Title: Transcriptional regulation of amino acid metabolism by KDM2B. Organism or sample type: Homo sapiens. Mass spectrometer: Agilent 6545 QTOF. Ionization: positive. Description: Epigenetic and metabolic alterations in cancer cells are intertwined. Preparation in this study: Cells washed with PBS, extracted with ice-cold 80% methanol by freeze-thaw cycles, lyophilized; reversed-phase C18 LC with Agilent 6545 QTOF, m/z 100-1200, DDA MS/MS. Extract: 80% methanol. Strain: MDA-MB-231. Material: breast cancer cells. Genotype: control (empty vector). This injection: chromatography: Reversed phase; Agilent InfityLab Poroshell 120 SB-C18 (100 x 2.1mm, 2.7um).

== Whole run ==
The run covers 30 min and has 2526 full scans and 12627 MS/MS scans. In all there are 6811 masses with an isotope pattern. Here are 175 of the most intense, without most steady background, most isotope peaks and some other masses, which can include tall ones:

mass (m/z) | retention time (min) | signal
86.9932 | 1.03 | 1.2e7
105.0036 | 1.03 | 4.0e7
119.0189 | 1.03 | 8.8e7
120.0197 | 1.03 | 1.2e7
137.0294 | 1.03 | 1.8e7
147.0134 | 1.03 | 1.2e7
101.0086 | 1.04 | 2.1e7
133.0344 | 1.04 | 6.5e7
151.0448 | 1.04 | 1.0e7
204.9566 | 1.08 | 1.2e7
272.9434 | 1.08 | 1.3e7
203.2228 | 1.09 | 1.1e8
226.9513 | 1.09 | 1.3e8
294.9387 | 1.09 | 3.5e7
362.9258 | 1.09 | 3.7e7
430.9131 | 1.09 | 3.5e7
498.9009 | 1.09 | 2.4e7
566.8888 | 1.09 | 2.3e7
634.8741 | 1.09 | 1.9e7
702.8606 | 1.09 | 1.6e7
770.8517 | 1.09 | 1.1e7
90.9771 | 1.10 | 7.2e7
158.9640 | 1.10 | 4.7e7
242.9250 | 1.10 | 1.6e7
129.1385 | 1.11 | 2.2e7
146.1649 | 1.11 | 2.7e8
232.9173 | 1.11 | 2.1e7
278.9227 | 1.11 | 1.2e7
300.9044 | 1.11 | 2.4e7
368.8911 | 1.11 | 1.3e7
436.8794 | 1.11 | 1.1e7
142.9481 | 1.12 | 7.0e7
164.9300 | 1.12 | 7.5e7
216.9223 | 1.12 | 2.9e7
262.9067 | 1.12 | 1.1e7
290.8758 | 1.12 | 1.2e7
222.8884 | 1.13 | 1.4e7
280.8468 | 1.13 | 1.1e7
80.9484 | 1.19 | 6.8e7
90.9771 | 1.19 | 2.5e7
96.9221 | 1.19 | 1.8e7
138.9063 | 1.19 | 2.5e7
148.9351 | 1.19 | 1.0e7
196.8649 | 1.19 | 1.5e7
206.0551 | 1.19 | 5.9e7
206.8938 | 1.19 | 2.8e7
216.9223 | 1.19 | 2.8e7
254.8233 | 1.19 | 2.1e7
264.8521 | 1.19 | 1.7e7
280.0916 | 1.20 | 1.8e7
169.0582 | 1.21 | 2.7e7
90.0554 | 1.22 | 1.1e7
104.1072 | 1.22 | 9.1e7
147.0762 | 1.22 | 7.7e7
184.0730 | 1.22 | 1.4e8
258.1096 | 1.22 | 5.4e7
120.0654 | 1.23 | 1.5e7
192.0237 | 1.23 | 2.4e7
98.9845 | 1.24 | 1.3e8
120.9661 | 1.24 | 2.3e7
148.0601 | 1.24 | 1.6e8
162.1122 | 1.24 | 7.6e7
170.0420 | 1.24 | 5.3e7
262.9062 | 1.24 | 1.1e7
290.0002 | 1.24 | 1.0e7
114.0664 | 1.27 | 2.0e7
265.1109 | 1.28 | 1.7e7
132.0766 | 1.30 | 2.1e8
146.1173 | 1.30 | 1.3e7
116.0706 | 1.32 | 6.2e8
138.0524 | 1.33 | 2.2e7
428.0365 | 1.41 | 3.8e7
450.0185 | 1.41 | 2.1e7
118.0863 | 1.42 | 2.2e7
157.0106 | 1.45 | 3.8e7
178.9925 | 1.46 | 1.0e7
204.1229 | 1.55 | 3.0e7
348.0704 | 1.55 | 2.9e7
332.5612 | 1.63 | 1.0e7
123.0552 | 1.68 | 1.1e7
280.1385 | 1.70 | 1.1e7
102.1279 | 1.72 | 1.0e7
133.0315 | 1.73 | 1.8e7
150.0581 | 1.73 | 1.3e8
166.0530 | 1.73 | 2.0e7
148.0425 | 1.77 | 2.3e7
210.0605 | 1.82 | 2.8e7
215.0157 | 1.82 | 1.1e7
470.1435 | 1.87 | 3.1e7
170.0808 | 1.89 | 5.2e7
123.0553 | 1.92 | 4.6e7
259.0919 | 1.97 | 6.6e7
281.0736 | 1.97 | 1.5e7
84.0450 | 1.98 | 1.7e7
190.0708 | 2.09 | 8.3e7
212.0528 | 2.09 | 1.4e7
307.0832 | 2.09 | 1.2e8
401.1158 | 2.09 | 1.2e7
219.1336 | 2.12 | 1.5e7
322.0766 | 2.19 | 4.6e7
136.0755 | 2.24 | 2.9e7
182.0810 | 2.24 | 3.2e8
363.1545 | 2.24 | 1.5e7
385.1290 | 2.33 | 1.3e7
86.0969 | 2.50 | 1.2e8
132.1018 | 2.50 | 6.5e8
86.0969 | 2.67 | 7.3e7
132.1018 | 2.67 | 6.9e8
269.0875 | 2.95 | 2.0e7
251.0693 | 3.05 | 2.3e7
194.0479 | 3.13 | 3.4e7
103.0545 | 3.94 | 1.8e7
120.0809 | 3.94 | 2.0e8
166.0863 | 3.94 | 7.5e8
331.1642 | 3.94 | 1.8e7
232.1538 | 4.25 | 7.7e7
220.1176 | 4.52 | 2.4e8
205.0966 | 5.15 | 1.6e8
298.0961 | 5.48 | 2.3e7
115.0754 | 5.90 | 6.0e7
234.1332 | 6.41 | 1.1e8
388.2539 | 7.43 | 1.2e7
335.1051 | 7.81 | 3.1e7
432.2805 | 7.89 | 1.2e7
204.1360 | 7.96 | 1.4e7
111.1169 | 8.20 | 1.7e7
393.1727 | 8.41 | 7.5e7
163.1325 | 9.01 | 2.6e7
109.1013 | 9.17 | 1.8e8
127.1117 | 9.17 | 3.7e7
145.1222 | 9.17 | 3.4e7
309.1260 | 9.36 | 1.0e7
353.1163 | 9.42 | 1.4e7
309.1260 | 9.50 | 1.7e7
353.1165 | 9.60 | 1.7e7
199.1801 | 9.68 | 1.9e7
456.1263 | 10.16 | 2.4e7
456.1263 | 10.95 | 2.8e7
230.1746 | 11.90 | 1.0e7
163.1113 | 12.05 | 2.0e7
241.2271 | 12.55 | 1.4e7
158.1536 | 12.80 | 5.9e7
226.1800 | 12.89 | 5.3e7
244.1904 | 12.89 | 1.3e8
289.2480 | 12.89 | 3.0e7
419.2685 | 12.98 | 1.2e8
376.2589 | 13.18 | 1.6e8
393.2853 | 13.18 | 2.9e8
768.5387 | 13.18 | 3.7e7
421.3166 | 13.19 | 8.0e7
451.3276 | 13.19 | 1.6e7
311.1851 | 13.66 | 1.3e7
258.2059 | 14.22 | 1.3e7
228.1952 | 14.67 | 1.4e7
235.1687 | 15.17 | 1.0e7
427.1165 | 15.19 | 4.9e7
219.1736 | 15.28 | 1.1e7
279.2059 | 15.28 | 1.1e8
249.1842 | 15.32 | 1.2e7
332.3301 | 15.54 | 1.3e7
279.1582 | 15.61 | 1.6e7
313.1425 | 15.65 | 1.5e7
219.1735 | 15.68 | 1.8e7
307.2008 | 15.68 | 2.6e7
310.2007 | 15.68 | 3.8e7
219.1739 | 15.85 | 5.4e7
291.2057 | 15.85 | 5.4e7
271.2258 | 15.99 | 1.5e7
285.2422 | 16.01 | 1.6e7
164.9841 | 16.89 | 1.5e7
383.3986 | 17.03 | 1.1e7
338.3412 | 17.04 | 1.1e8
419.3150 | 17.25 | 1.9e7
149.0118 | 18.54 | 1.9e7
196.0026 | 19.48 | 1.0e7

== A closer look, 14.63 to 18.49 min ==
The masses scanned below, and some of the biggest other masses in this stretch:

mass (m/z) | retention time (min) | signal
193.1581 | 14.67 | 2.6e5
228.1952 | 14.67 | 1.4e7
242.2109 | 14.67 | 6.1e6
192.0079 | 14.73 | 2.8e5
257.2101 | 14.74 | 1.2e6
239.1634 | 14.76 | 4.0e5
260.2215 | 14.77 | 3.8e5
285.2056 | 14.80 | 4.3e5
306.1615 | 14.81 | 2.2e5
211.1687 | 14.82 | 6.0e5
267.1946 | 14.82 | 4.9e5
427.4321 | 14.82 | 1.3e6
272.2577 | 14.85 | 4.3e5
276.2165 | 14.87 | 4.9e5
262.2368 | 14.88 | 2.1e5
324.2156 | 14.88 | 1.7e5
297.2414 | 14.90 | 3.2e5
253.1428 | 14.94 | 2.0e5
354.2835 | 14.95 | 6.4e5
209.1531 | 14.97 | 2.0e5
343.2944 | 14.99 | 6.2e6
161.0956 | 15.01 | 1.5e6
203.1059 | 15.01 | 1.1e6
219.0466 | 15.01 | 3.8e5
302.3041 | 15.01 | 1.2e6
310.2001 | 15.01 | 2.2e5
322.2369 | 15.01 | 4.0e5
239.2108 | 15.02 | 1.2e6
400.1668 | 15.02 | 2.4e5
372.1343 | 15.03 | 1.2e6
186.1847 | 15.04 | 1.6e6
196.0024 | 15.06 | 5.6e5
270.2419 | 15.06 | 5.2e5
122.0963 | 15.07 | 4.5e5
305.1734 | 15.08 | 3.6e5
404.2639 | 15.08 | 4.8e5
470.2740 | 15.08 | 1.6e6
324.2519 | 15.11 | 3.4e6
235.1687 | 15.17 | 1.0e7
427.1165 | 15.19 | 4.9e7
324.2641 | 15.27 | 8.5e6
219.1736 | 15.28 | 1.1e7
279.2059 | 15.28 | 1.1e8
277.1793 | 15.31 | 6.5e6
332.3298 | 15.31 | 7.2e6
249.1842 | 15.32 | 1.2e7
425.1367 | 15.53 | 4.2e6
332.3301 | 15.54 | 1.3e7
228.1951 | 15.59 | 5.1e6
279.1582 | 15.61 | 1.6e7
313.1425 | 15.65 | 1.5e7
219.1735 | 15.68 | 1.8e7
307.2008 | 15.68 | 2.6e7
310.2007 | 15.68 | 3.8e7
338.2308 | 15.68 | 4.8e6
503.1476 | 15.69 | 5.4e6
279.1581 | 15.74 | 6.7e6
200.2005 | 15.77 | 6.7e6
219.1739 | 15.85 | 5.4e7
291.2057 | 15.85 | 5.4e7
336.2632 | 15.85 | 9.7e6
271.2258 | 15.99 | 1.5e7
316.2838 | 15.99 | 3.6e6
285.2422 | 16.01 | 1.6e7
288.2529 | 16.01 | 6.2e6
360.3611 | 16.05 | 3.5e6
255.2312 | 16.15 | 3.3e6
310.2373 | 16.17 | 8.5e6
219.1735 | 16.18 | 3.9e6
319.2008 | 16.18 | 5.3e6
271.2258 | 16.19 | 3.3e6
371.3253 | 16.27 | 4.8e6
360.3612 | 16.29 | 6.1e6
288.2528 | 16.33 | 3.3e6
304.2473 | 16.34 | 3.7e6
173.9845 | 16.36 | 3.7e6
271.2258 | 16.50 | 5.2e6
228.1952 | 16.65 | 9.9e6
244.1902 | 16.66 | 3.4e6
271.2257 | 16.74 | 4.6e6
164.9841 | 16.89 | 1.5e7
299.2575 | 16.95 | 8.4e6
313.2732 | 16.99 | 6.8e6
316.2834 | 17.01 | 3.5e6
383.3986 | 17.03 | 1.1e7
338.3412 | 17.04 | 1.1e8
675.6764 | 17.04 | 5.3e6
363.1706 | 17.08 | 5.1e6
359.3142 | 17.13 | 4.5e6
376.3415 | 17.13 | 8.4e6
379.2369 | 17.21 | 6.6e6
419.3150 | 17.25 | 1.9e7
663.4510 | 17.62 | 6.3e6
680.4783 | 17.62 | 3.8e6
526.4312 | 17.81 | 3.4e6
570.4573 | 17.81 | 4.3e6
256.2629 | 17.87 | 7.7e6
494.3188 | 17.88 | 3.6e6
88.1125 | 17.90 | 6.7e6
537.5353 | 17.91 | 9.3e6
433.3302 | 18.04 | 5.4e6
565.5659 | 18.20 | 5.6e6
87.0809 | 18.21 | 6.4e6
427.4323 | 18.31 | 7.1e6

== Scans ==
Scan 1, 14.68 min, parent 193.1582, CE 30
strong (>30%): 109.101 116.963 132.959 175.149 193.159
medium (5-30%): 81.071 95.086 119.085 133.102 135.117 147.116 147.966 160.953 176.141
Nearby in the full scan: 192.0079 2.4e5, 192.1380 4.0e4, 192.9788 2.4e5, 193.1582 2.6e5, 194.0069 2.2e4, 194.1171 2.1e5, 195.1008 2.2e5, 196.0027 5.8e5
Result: C13H21O+; most likely C13H20O as [M+H]+. No structure assigned. Estimated probability 0.97.
Peaks:
- 81.071: C6H9+
- 95.086: C7H11+ (C6H10O lost)
- 109.101: C8H13+ (C5H8O lost)
- 119.085: C9H11+ (C4H10O lost)
- 133.102: C10H13+ (C3H8O lost)
- 135.117: C10H15+ (C3H6O lost)
- 175.149: C13H19+ (H2O lost)
- 193.159: precursor

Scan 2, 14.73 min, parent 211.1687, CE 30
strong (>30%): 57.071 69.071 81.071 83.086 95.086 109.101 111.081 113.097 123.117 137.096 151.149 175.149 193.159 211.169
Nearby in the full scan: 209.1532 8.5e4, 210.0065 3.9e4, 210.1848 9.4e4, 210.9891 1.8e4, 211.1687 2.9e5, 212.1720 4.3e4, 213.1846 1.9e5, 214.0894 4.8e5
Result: Composition C13H23O2+; not identified further. Estimated probability 0.98.
Peaks:
- 57.071: C4H9+
- 69.071: C5H9+
- 81.071: C6H9+
- 83.086: C6H11+
- 95.086: C7H11+
- 109.101: C8H13+
- 111.081: C7H11O+
- 113.097: C7H13O+ (C6H10O lost)
- 123.117: C9H15+ (C4H8O2 lost)
- 137.096: C9H13O+ (C4H10O lost)
- 151.149: C11H19+ (C2H4O2 lost)
- 175.149: C13H19+ (2 H2O lost)
- 193.159: C13H21O+ (H2O lost)
- 211.169: precursor

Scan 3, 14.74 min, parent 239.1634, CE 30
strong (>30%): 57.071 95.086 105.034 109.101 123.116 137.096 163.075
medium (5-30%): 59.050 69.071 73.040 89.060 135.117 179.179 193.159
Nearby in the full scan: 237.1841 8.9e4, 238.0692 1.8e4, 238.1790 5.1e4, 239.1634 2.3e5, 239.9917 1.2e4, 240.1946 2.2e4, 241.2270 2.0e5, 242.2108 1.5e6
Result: C14H23O3+; most likely C14H22O3 as [M+H]+. No structure assigned. Estimated probability 0.91.
Peaks:
- 57.071: C4H9+
- 59.050: C3H7O+
- 69.071: C5H9+
- 95.086: C7H11+
- 105.034: C7H5O+
- 109.101: C8H13+
- 123.116: C9H15+
- 135.117: C10H15+
- 137.096: C9H13O+
- 193.159: C13H21O+ (CH2O2 lost)

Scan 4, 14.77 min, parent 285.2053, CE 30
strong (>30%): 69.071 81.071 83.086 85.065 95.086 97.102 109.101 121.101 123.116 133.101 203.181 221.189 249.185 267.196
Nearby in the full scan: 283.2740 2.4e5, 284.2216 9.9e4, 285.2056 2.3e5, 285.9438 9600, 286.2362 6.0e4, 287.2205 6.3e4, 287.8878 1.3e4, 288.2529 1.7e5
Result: Composition C16H29O4+; not identified further. Estimated probability 1.00.
Peaks:
- 69.071: C5H9+
- 81.071: C6H9+
- 83.086: C6H11+
- 85.065: C5H9O+
- 95.086: C7H11+
- 97.102: C7H13+
- 109.101: C8H13+
- 121.101: C9H13+
- 123.116: C9H15+
- 133.101: C10H13+
- 203.181: C15H23+
- 249.185: C16H25O2+ (2 H2O lost)
- 267.196: C16H27O3+ (H2O lost)

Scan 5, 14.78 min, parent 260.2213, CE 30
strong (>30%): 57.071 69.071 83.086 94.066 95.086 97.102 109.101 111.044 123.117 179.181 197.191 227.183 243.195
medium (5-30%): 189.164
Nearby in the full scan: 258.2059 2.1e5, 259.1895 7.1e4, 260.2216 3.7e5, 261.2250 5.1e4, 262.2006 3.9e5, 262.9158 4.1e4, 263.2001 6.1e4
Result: Composition C14H30NO3+; not identified further. Estimated probability 1.00.
Peaks:
- 57.071: C4H9+
- 69.071: C5H9+
- 83.086: C6H11+
- 95.086: C7H11+
- 97.102: C7H13+
- 109.101: C8H13+
- 111.044: C6H7O2+
- 123.117: C9H15+
- 189.164: C14H21+
- 197.191: C13H25O+ (CH5NO2 lost)

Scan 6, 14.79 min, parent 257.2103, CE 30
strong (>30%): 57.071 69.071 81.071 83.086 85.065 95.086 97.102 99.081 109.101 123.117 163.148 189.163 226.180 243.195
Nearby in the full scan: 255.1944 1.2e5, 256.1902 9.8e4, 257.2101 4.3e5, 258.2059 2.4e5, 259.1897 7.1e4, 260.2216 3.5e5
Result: C15H29O3+; most likely C15H28O3 as [M+H]+. No structure assigned. Estimated probability 0.96.
Chance of each structure for C15H28O3 [M+H]+:
- methyl 12-oxotetradecanoate, CCC(=O)CCCCCCCCCCC(=O)OC 15%
- none of these 85%
Peaks:
- 57.071: C4H9+
- 69.071: C5H9+
- 81.071: C6H9+
- 83.086: C6H11+
- 85.065: C5H9O+
- 95.086: C7H11+
- 97.102: C7H13+
- 99.081: C6H11O+
- 109.101: C8H13+
- 123.117: C9H15+
- 163.148: C12H19+

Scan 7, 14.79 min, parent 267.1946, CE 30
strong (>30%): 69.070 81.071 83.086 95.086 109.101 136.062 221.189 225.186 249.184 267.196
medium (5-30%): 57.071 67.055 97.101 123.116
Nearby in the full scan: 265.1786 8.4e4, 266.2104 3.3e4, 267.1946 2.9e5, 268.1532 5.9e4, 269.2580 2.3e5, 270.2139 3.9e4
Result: Composition C16H27O3+; not identified further. Estimated probability 1.00.
Peaks:
- 57.071: C4H9+
- 67.055: C5H7+
- 69.070: C5H9+
- 81.071: C6H9+
- 83.086: C6H11+
- 95.086: C7H11+
- 97.101: C7H13+
- 109.101: C8H13+
- 123.116: C9H15+
- 225.186: C14H25O2+ (C2H2O lost)
- 267.196: precursor

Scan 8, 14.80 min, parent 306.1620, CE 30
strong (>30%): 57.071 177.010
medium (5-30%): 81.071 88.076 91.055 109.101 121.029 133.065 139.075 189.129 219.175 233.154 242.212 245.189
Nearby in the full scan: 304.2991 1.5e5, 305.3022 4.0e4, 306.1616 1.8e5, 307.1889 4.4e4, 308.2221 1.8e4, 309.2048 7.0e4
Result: By mass alone: 109.101 C8H13+, 91.055 C7H7+, 88.076 C4H10NO+, 81.071 C6H9+. Possible markers: 91.055 (benzyl or tropylium).

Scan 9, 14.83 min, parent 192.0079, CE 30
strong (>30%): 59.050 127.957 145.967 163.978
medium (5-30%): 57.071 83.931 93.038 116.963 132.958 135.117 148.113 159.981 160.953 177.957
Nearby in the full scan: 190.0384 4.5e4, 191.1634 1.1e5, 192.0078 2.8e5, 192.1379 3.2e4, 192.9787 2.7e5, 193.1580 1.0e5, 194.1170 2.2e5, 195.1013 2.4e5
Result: Reads as inorganic or metal-containing ion. Estimated probability 0.80.

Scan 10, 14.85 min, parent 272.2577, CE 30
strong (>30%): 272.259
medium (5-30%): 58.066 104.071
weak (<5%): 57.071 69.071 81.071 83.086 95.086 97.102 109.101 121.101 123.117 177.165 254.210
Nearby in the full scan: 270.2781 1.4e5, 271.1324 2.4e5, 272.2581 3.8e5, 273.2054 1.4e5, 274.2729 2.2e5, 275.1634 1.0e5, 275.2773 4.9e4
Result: Composition C16H34NO2+; not identified further. Estimated probability 1.00.
Peaks:
- 57.071: C4H9+
- 69.071: C5H9+
- 81.071: C6H9+
- 83.086: C6H11+
- 95.086: C7H11+
- 97.102: C7H13+
- 109.101: C8H13+
- 121.101: C9H13+
- 123.117: C9H15+
- 177.165: C13H21+
- 272.259: precursor

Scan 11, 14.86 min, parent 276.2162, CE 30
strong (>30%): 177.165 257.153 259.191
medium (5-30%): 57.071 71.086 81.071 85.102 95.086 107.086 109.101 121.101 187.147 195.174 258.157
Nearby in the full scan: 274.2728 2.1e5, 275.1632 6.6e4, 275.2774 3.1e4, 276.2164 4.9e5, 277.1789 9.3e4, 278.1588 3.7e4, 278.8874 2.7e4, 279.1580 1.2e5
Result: C14H30NO4+; most likely C14H26O4 as [M+NH4]+. No structure assigned. Estimated probability 0.97.
Chance of each structure for C14H26O4 [M+NH4]+:
- Tetradecanedioic acid, O=C(O)CCCCCCCCCCCCC(=O)O 28%
- none of these 72%
Peaks:
- 57.071: C4H9+
- 71.086: C5H11+
- 81.071: C6H9+
- 85.102: C6H13+
- 95.086: C7H11+
- 107.086: C8H11+
- 109.101: C8H13+
- 121.101: C9H13+
- 177.165: C13H21+
- 259.191: C14H27O4+ (NH3 lost)

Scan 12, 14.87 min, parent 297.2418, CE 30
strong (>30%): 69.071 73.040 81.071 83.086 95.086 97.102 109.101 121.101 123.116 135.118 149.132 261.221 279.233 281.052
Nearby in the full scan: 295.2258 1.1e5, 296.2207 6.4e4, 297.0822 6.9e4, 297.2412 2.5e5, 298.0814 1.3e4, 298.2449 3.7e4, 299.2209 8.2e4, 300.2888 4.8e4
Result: Composition C18H33O3+; not identified further. Estimated probability 1.00.
Peaks:
- 69.071: C5H9+
- 81.071: C6H9+
- 83.086: C6H11+
- 95.086: C7H11+
- 97.102: C7H13+
- 109.101: C8H13+
- 121.101: C9H13+
- 123.116: C9H15+
- 135.118: C10H15+
- 149.132: C11H17+
- 261.221: C18H29O+ (2 H2O lost)
- 279.233: C18H31O2+ (H2O lost)

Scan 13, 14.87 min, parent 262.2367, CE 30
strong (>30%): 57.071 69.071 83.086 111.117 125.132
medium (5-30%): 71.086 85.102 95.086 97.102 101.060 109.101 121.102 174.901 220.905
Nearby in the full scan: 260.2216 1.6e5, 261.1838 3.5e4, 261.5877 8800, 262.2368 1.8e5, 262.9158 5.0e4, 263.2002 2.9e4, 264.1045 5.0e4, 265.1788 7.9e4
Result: C14H32NO3+; most likely C14H28O3 as [M+NH4]+. No structure assigned. Estimated probability 0.97.
Peaks:
- 57.071: C4H9+
- 69.071: C5H9+
- 71.086: C5H11+
- 83.086: C6H11+
- 85.102: C6H13+
- 95.086: C7H11+
- 97.102: C7H13+
- 101.060: C5H9O2+
- 109.101: C8H13+
- 111.117: C8H15+
- 121.102: C9H13+
- 125.132: C9H17+

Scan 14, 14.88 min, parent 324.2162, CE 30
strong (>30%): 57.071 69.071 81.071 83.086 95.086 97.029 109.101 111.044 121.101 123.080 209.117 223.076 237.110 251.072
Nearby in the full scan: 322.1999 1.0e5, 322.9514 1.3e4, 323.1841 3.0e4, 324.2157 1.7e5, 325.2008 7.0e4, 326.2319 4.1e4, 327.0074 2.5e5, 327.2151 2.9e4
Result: Composition C18H30NO4+; not identified further. Estimated probability 0.97.
Peaks:
- 57.071: C4H9+
- 69.071: C5H9+
- 81.071: C6H9+
- 83.086: C6H11+
- 95.086: C7H11+
- 97.029: C5H5O2+
- 109.101: C8H13+
- 111.044: C6H7O2+
- 121.101: C9H13+
- 123.080: C8H11O+
- 209.117: C12H17O3+

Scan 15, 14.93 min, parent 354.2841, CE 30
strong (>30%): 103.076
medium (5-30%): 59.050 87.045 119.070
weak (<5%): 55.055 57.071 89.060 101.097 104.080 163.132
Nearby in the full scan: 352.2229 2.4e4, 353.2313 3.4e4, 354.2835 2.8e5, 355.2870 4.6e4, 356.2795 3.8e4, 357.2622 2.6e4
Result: C17H40NO6+; most likely C17H36O6 as [M+NH4]+. No structure assigned. Estimated probability 0.95.
Chance of each structure for C17H36O6 [M+NH4]+:
- CCCCOCCOCCOCOCCOCCOCCCC 42%
- none of these 58%
Peaks:
- 59.050: C3H7O+
- 87.045: C4H7O2+
- 101.097: C6H13O+
- 103.076: C5H11O2+
- 119.070: C5H11O3+

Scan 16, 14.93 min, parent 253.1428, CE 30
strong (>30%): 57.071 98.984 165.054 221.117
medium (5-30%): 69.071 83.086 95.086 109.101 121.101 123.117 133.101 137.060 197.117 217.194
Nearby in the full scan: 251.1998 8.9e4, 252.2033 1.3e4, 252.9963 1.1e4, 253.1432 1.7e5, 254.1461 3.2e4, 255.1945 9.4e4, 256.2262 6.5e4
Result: C14H21O4+; most likely C14H20O4 as [M+H]+. No structure assigned. Estimated probability 0.94.
Peaks:
- 57.071: C4H9+
- 69.071: C5H9+
- 83.086: C6H11+
- 95.086: C7H11+
- 109.101: C8H13+
- 121.101: C9H13+
- 123.117: C9H15+
- 133.101: C10H13+
- 137.060: C8H9O2+
- 165.054: C9H9O3+ (C5H12O lost)
- 197.117: C11H17O3+ (C3H4O lost)
- 221.117: C13H17O3+ (CH4O lost)

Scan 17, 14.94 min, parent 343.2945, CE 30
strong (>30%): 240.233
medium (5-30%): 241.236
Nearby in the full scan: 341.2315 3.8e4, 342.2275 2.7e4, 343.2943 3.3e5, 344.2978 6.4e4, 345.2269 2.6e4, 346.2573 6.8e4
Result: Composition C19H39N2O3+; not identified further. Estimated probability 1.00.
Peaks:
- 240.233: C15H30NO+

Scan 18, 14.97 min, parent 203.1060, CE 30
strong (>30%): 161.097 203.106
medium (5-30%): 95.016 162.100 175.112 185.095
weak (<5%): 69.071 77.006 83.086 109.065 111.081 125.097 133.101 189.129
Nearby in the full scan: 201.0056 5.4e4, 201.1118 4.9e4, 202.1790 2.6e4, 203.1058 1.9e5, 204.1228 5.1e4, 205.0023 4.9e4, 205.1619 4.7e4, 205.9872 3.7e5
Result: Composition C13H15O2+; not identified further. Estimated probability 0.98.
Peaks:
- 161.097: C11H13O+ (C2H2O lost)
- 175.112: C12H15O+ (CO lost)
- 203.106: precursor

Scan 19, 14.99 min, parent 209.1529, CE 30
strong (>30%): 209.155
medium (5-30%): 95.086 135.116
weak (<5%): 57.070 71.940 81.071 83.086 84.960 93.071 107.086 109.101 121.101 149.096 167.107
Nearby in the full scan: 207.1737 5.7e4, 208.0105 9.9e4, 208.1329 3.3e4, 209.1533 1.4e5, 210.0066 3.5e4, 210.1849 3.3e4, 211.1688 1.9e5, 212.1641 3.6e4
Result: Composition C13H21O2+; not identified further. Estimated probability 1.00.
Chance of each structure for C13H20O2 [M+H]+:
- CC(=O)C=CC12OC1(C)CCCC2(C)C 25%
- Carvyl propionate, C=C(C)C1CC=C(C)C(OC(=O)CC)C1 8%
- 1-(4,4,7a-trimethyl-2,5-dihydro-1-benzofuran-2-yl)ethanol, CC(O)C1C=C2C(C)(C)CC=CC2(C)O1 8%
- C=C(C)C1CC=C(C)C(CC(=O)OC)C1 3%
- none of these 56%
Peaks:
- 57.070: C4H9+
- 81.071: C6H9+
- 83.086: C6H11+
- 93.071: C7H9+
- 95.086: C7H11+
- 107.086: C8H11+
- 109.101: C8H13+
- 121.101: C9H13+ (C4H8O2 lost)
- 149.096: C10H13O+ (C3H8O lost)
- 167.107: C10H15O2+ (C3H6 lost)
- 209.155: precursor

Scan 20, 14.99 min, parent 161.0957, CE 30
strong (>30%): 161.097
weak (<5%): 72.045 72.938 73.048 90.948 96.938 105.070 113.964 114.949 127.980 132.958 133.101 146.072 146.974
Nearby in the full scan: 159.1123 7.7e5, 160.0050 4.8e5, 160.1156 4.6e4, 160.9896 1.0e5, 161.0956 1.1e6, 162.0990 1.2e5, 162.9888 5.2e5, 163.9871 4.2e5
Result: Composition C11H13O+; not identified further.

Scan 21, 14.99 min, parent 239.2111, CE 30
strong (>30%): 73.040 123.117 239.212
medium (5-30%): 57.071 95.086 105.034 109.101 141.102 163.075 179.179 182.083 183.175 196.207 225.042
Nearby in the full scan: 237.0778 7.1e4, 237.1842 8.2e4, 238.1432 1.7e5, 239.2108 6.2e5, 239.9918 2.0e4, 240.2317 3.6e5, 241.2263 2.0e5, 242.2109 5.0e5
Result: Neutral losses: HNCO to 196.207. By mass alone: 141.102 C7H13N2O+, 123.117 C9H15+, 109.101 C8H13+, 95.086 C7H11+, 73.040 C2H5N2O+.

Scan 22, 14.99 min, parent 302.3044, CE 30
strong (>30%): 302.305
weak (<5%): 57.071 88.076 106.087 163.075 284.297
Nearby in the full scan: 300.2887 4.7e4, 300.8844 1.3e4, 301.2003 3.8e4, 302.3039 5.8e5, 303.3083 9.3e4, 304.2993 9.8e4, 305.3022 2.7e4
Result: By mass alone: 106.087 C4H12NO2+, 88.076 C4H10NO+.

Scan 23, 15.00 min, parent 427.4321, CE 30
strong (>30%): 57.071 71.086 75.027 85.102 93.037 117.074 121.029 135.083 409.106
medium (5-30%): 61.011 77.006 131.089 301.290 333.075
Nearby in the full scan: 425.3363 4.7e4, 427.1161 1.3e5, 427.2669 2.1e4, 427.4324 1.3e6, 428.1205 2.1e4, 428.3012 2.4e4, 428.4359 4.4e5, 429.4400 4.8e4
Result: By mass alone: 85.102 C6H13+, 71.086 C5H11+.

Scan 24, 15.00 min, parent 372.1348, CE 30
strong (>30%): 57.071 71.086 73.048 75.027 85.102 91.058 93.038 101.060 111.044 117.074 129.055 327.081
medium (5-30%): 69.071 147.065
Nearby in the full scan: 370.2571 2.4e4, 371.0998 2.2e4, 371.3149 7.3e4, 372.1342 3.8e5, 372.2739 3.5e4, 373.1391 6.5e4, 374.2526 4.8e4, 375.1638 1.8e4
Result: By mass alone: 129.055 C6H9O3+, 111.044 C6H7O2+, 101.060 C5H9O2+, 85.102 C6H13+, 71.086 C5H11+, 69.071 C5H9+.

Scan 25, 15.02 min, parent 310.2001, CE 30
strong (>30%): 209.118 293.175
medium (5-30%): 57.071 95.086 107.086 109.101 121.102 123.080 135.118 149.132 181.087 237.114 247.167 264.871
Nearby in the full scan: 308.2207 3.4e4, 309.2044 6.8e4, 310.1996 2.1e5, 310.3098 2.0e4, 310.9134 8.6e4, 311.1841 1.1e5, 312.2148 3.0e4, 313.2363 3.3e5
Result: C17H28NO4+; most likely C17H24O4 as [M+NH4]+. No structure assigned. Estimated probability 0.95.
Peaks:
- 57.071: C4H9+
- 95.086: C7H11+
- 107.086: C8H11+
- 109.101: C8H13+
- 121.102: C9H13+
- 123.080: C8H11O+
- 135.118: C10H15+
- 181.087: C10H13O3+
- 209.118: C12H17O3+
- 293.175: C17H25O4+ (NH3 lost)

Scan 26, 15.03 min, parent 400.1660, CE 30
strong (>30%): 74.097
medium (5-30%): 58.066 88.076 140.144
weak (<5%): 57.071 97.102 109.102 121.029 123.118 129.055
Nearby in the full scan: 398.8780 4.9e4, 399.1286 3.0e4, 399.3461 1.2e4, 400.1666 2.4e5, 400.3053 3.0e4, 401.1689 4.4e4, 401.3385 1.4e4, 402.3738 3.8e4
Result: Ranked ion formulas (unconfirmed): C22H27NO4P+ 0.59. Top candidate: [M+H]+ of C22H26NO4P. Assuming C22H27NO4P+: assigned ions: 140.144 C9H18N+, 88.076 C4H10NO+, 74.097 C4H12N+, 58.066 C3H8N+, 57.071 C4H9+.

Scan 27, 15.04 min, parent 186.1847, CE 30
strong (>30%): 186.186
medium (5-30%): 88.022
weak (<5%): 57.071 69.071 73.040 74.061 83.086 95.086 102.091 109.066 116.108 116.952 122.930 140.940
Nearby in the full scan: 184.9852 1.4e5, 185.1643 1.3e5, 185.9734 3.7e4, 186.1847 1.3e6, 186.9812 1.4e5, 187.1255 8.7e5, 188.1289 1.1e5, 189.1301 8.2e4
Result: C11H24NO+; most likely C11H23NO as [M+H]+. No structure assigned.

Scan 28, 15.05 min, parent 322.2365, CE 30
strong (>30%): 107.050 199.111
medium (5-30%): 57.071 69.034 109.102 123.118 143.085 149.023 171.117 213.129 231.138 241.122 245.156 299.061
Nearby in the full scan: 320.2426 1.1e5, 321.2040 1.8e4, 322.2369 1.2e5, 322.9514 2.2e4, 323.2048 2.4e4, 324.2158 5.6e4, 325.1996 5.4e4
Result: Tentative composition C19H32NO3+. A better scan would help confirm this. Estimated probability 0.77.
Peaks:
- 57.071: C4H9+
- 69.034: C4H5O+
- 107.050: C7H7O+
- 109.102: C8H13+
- 123.118: C9H15+
- 149.023: C8H5O3+
- 171.117: C13H15+

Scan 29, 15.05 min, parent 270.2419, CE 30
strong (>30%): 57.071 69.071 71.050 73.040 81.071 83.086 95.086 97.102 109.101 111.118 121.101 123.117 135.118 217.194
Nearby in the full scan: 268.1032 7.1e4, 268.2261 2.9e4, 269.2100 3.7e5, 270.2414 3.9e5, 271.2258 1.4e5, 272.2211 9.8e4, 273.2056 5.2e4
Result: Composition C16H32NO2+; not identified further. Estimated probability 0.99.
Peaks:
- 57.071: C4H9+
- 69.071: C5H9+
- 71.050: C4H7O+
- 81.071: C6H9+
- 83.086: C6H11+
- 95.086: C7H11+
- 97.102: C7H13+
- 109.101: C8H13+
- 111.118: C8H15+
- 121.101: C9H13+
- 123.117: C9H15+
- 135.118: C10H15+

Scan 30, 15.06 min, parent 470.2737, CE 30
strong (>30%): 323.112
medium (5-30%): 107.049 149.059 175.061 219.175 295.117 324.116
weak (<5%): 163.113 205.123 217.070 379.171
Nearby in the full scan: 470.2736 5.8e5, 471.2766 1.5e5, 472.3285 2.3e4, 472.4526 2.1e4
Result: Tentative composition C24H40NO8+. Some main peaks are unassigned, so the spectrum may be mixed.

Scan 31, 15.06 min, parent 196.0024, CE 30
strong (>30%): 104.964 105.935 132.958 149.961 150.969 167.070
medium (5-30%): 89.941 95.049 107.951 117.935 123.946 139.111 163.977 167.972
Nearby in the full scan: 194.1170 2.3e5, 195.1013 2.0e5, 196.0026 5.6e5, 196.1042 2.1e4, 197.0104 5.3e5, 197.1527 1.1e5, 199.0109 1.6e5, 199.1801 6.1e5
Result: Reads as inorganic or metal-containing ion. Estimated probability 0.80.

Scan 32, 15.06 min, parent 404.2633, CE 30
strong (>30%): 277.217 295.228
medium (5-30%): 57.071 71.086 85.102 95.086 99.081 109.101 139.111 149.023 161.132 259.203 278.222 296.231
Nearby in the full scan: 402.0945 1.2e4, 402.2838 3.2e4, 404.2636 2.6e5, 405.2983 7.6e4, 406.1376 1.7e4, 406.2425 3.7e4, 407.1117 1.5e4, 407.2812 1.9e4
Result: Tentative composition C20H38NO7+. This spectrum alone may not be enough to confirm it. Estimated probability 0.55.
Peaks:
- 57.071: C4H9+
- 71.086: C5H11+
- 85.102: C6H13+
- 95.086: C7H11+
- 99.081: C6H11O+
- 109.101: C8H13+
- 139.111: C9H15O+
- 149.023: C8H5O3+
- 277.217: C18H29O2+
- 295.228: C18H31O3+

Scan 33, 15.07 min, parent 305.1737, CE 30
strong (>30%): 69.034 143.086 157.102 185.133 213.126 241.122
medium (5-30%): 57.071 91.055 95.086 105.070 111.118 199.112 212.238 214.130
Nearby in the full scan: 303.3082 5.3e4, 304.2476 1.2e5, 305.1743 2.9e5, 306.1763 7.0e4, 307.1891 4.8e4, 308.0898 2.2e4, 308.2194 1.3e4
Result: Composition C18H25O4+; not identified further. Estimated probability 0.99.
Peaks:
- 57.071: C4H9+
- 69.034: C4H5O+
- 91.055: C7H7+
- 95.086: C7H11+
- 105.070: C8H9+
- 111.118: C8H15+
- 143.086: C11H11+
- 157.102: C12H13+
- 185.133: C14H17+
- 199.112: C14H15O+

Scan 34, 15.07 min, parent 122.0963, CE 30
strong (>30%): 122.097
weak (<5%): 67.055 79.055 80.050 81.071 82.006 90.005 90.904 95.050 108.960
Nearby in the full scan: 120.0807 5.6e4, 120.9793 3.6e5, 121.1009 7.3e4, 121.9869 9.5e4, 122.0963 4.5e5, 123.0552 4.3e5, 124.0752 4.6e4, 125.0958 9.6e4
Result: Composition C8H12N+; not identified further.

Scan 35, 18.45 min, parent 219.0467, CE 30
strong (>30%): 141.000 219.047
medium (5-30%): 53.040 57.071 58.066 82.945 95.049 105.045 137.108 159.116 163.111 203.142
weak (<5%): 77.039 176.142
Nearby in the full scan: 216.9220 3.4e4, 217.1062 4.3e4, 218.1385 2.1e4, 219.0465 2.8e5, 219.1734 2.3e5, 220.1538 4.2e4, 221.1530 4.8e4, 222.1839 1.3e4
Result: Tentative composition C12H11O2S+. Another ion of the same compound would help confirm this.

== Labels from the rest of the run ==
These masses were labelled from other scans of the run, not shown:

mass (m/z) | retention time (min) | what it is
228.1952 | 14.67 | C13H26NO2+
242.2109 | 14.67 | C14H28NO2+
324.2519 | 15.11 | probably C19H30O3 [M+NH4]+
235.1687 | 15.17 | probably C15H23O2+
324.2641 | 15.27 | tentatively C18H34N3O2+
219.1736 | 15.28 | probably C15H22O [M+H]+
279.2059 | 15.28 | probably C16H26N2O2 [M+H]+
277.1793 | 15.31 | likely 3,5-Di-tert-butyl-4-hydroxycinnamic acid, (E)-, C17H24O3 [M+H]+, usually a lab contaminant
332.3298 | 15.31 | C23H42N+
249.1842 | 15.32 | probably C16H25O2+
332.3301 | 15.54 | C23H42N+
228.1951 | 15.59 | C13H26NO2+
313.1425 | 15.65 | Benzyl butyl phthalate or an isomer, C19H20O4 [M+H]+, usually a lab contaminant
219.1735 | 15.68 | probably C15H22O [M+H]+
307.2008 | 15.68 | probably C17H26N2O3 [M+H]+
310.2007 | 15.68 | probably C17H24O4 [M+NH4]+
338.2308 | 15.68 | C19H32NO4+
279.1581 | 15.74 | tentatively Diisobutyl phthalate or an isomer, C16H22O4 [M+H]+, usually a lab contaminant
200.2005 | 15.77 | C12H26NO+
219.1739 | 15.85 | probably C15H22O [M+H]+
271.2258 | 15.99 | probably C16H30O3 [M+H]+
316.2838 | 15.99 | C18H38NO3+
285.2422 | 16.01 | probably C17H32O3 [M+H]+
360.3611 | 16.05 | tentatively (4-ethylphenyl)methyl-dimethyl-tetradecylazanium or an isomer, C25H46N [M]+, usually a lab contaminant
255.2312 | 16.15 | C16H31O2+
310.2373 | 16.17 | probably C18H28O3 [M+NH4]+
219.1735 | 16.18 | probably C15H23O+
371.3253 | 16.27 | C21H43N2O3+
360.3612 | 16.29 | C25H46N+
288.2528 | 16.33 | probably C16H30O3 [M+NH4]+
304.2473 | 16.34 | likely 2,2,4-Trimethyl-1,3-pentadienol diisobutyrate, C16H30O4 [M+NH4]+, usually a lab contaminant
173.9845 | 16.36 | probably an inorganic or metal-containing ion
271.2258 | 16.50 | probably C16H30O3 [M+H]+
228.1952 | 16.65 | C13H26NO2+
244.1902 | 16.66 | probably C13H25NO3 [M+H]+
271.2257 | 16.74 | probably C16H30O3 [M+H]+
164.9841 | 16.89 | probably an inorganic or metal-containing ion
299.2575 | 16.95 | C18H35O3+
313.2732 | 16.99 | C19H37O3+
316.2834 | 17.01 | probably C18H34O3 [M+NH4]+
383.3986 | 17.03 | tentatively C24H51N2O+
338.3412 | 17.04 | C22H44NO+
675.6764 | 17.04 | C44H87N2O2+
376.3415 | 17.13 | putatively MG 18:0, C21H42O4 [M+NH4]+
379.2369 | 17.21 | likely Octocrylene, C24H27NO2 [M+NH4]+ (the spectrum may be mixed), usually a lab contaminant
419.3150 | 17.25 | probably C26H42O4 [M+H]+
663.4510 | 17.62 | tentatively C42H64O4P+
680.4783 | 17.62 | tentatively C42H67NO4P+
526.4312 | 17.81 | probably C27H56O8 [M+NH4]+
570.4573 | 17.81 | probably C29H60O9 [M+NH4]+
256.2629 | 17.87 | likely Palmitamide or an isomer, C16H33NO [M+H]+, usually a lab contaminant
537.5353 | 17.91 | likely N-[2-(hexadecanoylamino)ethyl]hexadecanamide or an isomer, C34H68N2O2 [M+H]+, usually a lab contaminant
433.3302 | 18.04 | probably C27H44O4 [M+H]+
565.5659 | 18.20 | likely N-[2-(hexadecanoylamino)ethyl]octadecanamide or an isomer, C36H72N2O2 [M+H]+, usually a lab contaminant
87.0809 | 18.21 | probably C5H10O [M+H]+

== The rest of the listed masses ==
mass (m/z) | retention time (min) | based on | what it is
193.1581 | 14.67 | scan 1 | probably C13H20O [M+H]+
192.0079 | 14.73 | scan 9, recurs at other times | probably an inorganic or metal-containing ion (perhaps background, or a peak's tail)
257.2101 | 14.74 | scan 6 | probably C15H28O3 [M+H]+
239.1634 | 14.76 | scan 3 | probably C14H22O3 [M+H]+
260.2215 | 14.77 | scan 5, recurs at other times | C14H30NO3+ (perhaps background, or a peak's tail)
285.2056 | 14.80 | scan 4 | C16H29O4+
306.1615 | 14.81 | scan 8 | no label
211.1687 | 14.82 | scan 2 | C13H23O2+
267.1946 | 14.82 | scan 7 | C16H27O3+
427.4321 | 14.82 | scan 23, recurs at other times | no label (perhaps background, or a peak's tail)
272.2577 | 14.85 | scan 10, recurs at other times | C16H34NO2+ (perhaps background, or a peak's tail)
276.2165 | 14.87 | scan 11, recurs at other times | probably C14H26O4 [M+NH4]+ (perhaps background, or a peak's tail)
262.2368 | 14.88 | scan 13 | probably C14H28O3 [M+NH4]+
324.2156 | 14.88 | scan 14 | C18H30NO4+
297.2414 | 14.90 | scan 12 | C18H33O3+
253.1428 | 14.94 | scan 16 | probably C14H20O4 [M+H]+
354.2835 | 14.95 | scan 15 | probably C17H36O6 [M+NH4]+
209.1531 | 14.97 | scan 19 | C13H21O2+
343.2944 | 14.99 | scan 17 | C19H39N2O3+
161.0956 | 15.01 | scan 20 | probably C11H13O+
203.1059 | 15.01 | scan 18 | C13H15O2+
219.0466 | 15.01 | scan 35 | tentatively C12H11O2S+
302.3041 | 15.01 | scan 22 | no label
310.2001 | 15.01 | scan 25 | probably C17H24O4 [M+NH4]+
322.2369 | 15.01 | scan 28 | tentatively C19H32NO3+
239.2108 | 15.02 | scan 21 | no label
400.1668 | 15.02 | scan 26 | no label
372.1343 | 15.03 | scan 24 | no label
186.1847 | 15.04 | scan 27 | probably C11H23NO [M+H]+
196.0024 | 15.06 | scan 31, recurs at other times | probably an inorganic or metal-containing ion (perhaps background, or a peak's tail)
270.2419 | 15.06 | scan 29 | C16H32NO2+
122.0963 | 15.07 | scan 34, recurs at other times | probably C8H12N+ (perhaps background, or a peak's tail)
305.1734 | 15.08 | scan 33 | C18H25O4+
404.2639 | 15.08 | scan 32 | tentatively C20H38NO7+
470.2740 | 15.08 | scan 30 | tentatively C24H40NO8+ (the spectrum may be mixed)
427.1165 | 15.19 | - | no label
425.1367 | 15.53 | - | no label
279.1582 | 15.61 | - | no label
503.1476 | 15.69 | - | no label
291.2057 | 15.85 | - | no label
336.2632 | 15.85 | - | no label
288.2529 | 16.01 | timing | probably [M+NH4]+ of the molecule that gives 271.2258 (C16H30O3)
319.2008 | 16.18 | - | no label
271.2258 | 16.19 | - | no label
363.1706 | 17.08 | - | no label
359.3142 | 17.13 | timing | probably [M+H]+ of the molecule that gives 376.3415 (putatively MG 18:0)
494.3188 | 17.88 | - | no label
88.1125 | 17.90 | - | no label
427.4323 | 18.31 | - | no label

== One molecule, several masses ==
- At 15.99 min, 2 masses probably come from one molecule, C16H30O3: 271.2258 [M+H]+ and 288.2529 [M+NH4]+.
- At 17.13 min, 2 masses probably come from one molecule, putatively MG 18:0 (C21H42O4): 376.3415 [M+NH4]+ and 359.3142 [M+H]+.